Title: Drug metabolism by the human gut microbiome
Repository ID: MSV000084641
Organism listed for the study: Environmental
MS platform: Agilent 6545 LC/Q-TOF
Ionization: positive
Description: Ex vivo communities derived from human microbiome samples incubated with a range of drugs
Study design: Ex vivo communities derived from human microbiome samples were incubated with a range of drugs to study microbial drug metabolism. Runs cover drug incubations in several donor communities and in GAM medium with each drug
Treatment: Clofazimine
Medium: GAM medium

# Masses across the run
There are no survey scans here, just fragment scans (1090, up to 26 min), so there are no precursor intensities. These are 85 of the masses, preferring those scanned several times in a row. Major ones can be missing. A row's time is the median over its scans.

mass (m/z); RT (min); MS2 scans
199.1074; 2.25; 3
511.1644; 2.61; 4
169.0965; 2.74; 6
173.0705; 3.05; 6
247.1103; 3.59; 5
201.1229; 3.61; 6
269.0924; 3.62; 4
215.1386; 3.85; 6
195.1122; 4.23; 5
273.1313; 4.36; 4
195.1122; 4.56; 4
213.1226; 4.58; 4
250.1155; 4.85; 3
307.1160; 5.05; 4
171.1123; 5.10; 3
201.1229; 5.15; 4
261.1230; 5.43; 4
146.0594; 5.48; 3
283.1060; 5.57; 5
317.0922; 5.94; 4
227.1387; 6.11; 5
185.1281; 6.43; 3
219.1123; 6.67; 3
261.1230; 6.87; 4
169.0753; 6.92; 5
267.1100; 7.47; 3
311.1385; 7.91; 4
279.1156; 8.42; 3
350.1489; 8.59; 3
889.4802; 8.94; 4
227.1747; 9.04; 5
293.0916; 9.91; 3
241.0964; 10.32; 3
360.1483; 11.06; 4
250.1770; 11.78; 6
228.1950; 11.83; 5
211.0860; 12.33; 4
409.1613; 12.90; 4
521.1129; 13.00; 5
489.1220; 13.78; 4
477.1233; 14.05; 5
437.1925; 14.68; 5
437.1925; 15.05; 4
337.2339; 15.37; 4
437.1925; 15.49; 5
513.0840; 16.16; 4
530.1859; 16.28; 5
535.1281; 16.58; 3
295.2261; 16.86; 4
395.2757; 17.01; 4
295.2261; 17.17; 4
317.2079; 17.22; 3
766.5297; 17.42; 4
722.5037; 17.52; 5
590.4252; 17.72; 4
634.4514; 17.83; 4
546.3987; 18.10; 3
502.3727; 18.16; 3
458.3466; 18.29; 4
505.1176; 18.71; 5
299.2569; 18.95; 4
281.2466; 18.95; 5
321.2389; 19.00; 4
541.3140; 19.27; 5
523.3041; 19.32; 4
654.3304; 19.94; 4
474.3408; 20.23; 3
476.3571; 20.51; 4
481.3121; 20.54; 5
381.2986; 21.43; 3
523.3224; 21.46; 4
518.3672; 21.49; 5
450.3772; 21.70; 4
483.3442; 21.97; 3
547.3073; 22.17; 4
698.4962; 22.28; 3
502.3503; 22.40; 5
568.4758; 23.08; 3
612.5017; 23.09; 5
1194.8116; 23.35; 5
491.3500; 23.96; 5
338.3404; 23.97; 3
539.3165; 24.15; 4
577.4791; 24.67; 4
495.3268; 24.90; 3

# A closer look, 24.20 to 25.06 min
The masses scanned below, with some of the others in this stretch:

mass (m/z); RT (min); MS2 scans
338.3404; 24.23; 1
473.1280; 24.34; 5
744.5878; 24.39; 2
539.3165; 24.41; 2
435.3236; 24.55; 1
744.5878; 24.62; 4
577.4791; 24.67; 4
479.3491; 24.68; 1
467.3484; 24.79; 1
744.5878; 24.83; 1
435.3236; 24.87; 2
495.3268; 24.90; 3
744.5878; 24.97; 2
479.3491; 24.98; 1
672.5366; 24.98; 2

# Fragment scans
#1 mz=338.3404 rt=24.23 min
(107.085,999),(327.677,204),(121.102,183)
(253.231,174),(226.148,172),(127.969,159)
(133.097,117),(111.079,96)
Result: Composition C22H44NO+; not identified further.

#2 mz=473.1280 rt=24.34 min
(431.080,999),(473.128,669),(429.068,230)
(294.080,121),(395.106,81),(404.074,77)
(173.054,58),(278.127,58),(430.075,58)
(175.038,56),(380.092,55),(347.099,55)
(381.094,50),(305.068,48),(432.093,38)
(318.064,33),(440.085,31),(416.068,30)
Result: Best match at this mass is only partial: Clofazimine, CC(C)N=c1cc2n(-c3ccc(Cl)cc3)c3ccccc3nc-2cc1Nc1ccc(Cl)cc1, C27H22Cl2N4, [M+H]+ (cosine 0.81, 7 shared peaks). Formula: undetermined. Losses from the precursor: C3H6 to 431.080.

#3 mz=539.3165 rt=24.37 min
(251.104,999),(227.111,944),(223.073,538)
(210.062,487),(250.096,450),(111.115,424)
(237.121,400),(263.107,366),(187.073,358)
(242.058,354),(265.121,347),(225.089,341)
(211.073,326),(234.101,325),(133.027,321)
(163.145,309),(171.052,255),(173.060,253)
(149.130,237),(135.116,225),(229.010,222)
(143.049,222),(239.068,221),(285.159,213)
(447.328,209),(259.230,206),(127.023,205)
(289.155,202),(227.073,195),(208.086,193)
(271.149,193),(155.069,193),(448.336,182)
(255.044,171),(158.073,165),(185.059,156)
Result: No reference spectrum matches. Formula: undetermined. Low-mass fragments fit 155.069 C8H11O3+, 135.116 C10H15+.

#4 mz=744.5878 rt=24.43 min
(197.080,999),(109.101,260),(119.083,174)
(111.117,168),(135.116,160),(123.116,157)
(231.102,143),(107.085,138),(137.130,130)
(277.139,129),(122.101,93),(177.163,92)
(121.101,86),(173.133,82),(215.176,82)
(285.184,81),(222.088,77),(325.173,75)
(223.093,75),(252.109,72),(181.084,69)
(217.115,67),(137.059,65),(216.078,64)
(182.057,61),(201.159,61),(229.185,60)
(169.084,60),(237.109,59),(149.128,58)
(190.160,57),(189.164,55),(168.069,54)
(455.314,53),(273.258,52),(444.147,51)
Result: Ion C42H83NO7P+, likely [M+NH4]+ of C42H79O7P; structure open. Estimated probability 0.74. Class: Glycerophospholipids.
Annotated peaks: 107.085 = C8H11+; 109.101 = C8H13+; 111.117 = C8H15+; 121.101 = C9H13+; 123.116 = C9H15+; 135.116 = C10H15+; 137.059 = C8H9O2+; 173.133 = C13H17+; 177.163 = C13H21+; 181.084 = C10H13O3+; 182.057 = C5H13NO4P+; 189.164 = C14H21+; 197.080 = C10H13O4+; 216.078 = C9H15NO3P+; 222.088 = C8H17NO4P+; 285.184 = C19H25O2+

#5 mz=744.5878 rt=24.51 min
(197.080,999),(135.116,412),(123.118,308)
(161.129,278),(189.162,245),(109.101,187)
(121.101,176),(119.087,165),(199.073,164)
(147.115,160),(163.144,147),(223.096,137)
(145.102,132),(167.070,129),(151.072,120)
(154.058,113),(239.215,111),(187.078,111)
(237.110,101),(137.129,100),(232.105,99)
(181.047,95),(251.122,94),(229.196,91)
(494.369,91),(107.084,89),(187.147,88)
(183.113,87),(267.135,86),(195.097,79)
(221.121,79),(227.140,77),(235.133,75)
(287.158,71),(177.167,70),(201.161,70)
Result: Tentative composition C42H83NO7P+. Estimated probability 0.60. Class: Glycerophospholipids.
Annotated peaks: 107.084 = C8H11+; 109.101 = C8H13+; 121.101 = C9H13+; 135.116 = C10H15+; 147.115 = C11H15+; 167.070 = C9H11O3+; 183.113 = C7H20O3P+; 187.147 = C14H19+; 189.162 = C14H21+; 197.080 = C10H13O4+; 199.073 = C6H16O5P+; 223.096 = C12H15O4+; 227.140 = C9H24O4P+; 235.133 = C14H19O3+; 237.110 = C13H17O4+; 267.135 = C11H24O5P+

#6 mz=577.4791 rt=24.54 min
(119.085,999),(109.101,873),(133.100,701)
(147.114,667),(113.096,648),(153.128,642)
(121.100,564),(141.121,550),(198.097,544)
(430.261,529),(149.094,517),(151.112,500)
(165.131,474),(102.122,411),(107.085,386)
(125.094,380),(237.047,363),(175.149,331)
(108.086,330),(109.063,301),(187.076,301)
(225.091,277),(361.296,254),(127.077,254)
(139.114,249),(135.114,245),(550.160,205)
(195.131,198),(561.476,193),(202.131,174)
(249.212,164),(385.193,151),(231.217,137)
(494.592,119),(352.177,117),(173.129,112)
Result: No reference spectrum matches. Formula: undetermined. Low-mass fragments fit 133.100 C10H13+, 119.085 C9H11+, 109.101 C8H13+, 107.085 C8H11+.

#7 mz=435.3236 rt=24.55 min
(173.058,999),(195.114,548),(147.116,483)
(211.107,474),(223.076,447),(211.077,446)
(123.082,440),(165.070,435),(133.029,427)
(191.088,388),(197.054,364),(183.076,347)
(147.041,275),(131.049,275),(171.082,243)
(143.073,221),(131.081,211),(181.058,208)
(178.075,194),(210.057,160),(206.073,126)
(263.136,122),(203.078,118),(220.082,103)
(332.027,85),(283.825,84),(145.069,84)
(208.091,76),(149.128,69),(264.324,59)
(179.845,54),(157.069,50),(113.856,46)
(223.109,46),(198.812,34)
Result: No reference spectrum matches. Formula: undetermined. Low-mass fragments fit 147.116 C11H15+, 131.081 C5H11N2O2+.

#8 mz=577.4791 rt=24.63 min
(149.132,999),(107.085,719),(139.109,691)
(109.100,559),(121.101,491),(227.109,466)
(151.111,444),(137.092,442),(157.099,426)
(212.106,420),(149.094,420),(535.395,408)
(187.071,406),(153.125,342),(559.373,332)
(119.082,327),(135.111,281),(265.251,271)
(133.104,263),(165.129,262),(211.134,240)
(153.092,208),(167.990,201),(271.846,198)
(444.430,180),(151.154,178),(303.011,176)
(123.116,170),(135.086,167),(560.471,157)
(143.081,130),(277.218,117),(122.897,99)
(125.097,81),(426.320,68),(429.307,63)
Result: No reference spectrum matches. Formula: undetermined. Low-mass fragments fit 151.111 C10H15O+, 149.132 C11H17+, 143.081 C6H11N2O2+, 123.116 C9H15+, 121.101 C9H13+, 107.085 C8H11+.

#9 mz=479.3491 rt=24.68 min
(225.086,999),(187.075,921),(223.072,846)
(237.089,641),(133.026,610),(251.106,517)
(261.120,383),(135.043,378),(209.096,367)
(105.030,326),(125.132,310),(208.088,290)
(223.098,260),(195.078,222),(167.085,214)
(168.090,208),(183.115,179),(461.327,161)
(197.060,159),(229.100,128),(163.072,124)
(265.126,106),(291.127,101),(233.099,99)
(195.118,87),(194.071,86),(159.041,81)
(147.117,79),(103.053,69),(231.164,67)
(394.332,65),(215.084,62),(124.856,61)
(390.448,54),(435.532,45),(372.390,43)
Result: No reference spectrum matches. Formula: undetermined. Low-mass fragments fit 167.085 C13H11+, 147.117 C11H15+, 125.132 C9H17+.

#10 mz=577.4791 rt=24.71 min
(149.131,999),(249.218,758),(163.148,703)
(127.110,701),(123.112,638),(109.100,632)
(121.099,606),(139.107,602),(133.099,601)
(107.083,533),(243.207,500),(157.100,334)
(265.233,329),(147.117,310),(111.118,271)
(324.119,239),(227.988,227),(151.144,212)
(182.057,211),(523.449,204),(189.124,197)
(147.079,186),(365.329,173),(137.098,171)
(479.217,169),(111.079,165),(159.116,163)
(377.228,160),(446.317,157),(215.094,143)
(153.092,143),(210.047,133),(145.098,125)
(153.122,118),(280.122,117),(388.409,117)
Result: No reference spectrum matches. Formula: undetermined. Low-mass fragments fit 163.148 C12H19+, 157.100 C12H13+.

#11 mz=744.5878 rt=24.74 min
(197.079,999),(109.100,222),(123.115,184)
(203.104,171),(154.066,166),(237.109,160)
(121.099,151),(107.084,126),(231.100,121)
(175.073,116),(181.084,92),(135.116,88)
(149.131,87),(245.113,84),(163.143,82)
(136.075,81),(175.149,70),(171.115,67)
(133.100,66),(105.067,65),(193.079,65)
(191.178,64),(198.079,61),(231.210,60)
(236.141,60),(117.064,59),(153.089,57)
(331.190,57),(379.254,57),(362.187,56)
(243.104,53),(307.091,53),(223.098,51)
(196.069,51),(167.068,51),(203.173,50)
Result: Tentative composition C42H83NO7P+. This scan alone may not settle the call.

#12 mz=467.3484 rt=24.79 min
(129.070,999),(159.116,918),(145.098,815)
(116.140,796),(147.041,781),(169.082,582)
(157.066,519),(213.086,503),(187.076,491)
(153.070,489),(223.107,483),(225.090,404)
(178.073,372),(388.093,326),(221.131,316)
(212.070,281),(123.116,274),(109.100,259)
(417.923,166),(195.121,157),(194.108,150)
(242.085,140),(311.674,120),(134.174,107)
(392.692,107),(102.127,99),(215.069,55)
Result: Tentative composition C29H48NaO3+.

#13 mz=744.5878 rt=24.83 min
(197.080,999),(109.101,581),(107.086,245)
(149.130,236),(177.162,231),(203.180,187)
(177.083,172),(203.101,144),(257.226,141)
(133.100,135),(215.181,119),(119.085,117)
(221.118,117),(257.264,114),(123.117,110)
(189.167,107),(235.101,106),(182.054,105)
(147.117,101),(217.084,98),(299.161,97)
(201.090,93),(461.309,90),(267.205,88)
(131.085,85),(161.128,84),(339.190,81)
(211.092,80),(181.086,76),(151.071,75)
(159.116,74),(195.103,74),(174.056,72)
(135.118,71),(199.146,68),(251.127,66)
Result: Tentative composition C42H83NO7P+. Estimated probability 0.57. Class: Glycerophospholipids.
Annotated peaks: 107.086 = C8H11+; 109.101 = C8H13+; 119.085 = C9H11+; 123.117 = C9H15+; 131.085 = C10H11+; 133.100 = C10H13+; 147.117 = C11H15+; 159.116 = C12H15+; 181.086 = C10H13O3+; 197.080 = C10H13O4+; 199.146 = C15H19+; 201.090 = C13H13O2+; 221.118 = C16H15N+•; 251.127 = C14H19O4+; 257.226 = C19H29+; 299.161 = C12H28O6P+

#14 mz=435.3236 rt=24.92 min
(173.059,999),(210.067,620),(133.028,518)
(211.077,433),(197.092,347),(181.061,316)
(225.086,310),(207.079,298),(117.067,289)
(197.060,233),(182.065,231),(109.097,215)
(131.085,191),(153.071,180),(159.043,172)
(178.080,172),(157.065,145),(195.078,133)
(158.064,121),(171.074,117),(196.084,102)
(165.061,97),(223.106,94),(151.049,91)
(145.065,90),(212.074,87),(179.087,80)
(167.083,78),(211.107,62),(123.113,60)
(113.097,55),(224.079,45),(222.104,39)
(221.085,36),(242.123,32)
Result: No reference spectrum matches. Candidate ion formulas, none certain: C30H43O2+ 0.27. Low-mass fragments fit 131.085 C10H11+.

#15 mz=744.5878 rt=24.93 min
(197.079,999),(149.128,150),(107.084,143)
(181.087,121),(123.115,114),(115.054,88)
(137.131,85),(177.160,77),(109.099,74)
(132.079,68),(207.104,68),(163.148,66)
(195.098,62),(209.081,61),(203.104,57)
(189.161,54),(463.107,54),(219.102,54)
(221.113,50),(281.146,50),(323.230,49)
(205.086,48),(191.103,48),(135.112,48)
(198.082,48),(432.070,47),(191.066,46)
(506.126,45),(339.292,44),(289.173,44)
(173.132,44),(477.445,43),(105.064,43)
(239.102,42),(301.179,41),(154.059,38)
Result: Ion C42H83NO7P+, likely [M+NH4]+ of C42H79O7P; structure open. Estimated probability 0.72. Class: Glycerophospholipids.
Annotated peaks: 115.054 = C9H7+; 123.115 = C9H15+; 137.131 = C10H17+; 163.148 = C12H19+; 173.132 = C13H17+; 197.079 = C10H13O4+; 205.086 = C12H13O3+; 209.081 = C11H13O4+; 239.102 = C9H20O5P+; 301.179 = C19H25O3+

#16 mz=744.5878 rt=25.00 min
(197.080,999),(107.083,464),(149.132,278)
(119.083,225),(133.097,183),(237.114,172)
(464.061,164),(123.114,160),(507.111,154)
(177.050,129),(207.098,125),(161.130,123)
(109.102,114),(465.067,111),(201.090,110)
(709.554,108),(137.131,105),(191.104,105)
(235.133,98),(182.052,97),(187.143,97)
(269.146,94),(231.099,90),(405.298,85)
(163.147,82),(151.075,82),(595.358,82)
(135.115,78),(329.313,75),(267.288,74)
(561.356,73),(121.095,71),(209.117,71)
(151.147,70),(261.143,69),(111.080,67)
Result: Tentative composition C42H83NO7P+. This scan alone may not settle the call.

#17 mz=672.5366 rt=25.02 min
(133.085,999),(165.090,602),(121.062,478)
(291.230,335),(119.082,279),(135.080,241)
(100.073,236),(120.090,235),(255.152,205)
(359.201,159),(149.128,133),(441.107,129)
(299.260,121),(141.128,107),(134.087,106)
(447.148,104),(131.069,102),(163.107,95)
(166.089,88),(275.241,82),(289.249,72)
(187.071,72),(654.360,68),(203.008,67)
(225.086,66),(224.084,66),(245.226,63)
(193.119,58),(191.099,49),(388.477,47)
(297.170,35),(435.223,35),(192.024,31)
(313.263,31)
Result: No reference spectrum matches. Formula: undetermined. Low-mass fragments fit 165.090 C10H13O2+, 163.107 C6H15N2O3+, 135.080 C9H11O+.

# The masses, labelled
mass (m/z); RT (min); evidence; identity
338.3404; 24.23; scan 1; probably C22H44NO+
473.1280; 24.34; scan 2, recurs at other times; unknown (perhaps background, or a peak's tail)
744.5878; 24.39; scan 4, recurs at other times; probably C42H79O7P [M+NH4]+ (perhaps background, or a peak's tail)
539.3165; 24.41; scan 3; unknown
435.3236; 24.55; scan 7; unknown
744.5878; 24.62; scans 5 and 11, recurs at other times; tentatively C42H83NO7P+ (perhaps background, or a peak's tail)
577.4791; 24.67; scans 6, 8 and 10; unknown
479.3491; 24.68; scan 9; unknown
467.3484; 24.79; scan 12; tentatively C29H48NaO3+
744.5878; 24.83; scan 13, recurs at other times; tentatively C42H83NO7P+ (perhaps background, or a peak's tail)
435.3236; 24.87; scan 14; unknown
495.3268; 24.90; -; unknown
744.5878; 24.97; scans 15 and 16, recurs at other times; probably C42H79O7P [M+NH4]+ (perhaps background, or a peak's tail)
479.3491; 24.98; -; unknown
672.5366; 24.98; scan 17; unknown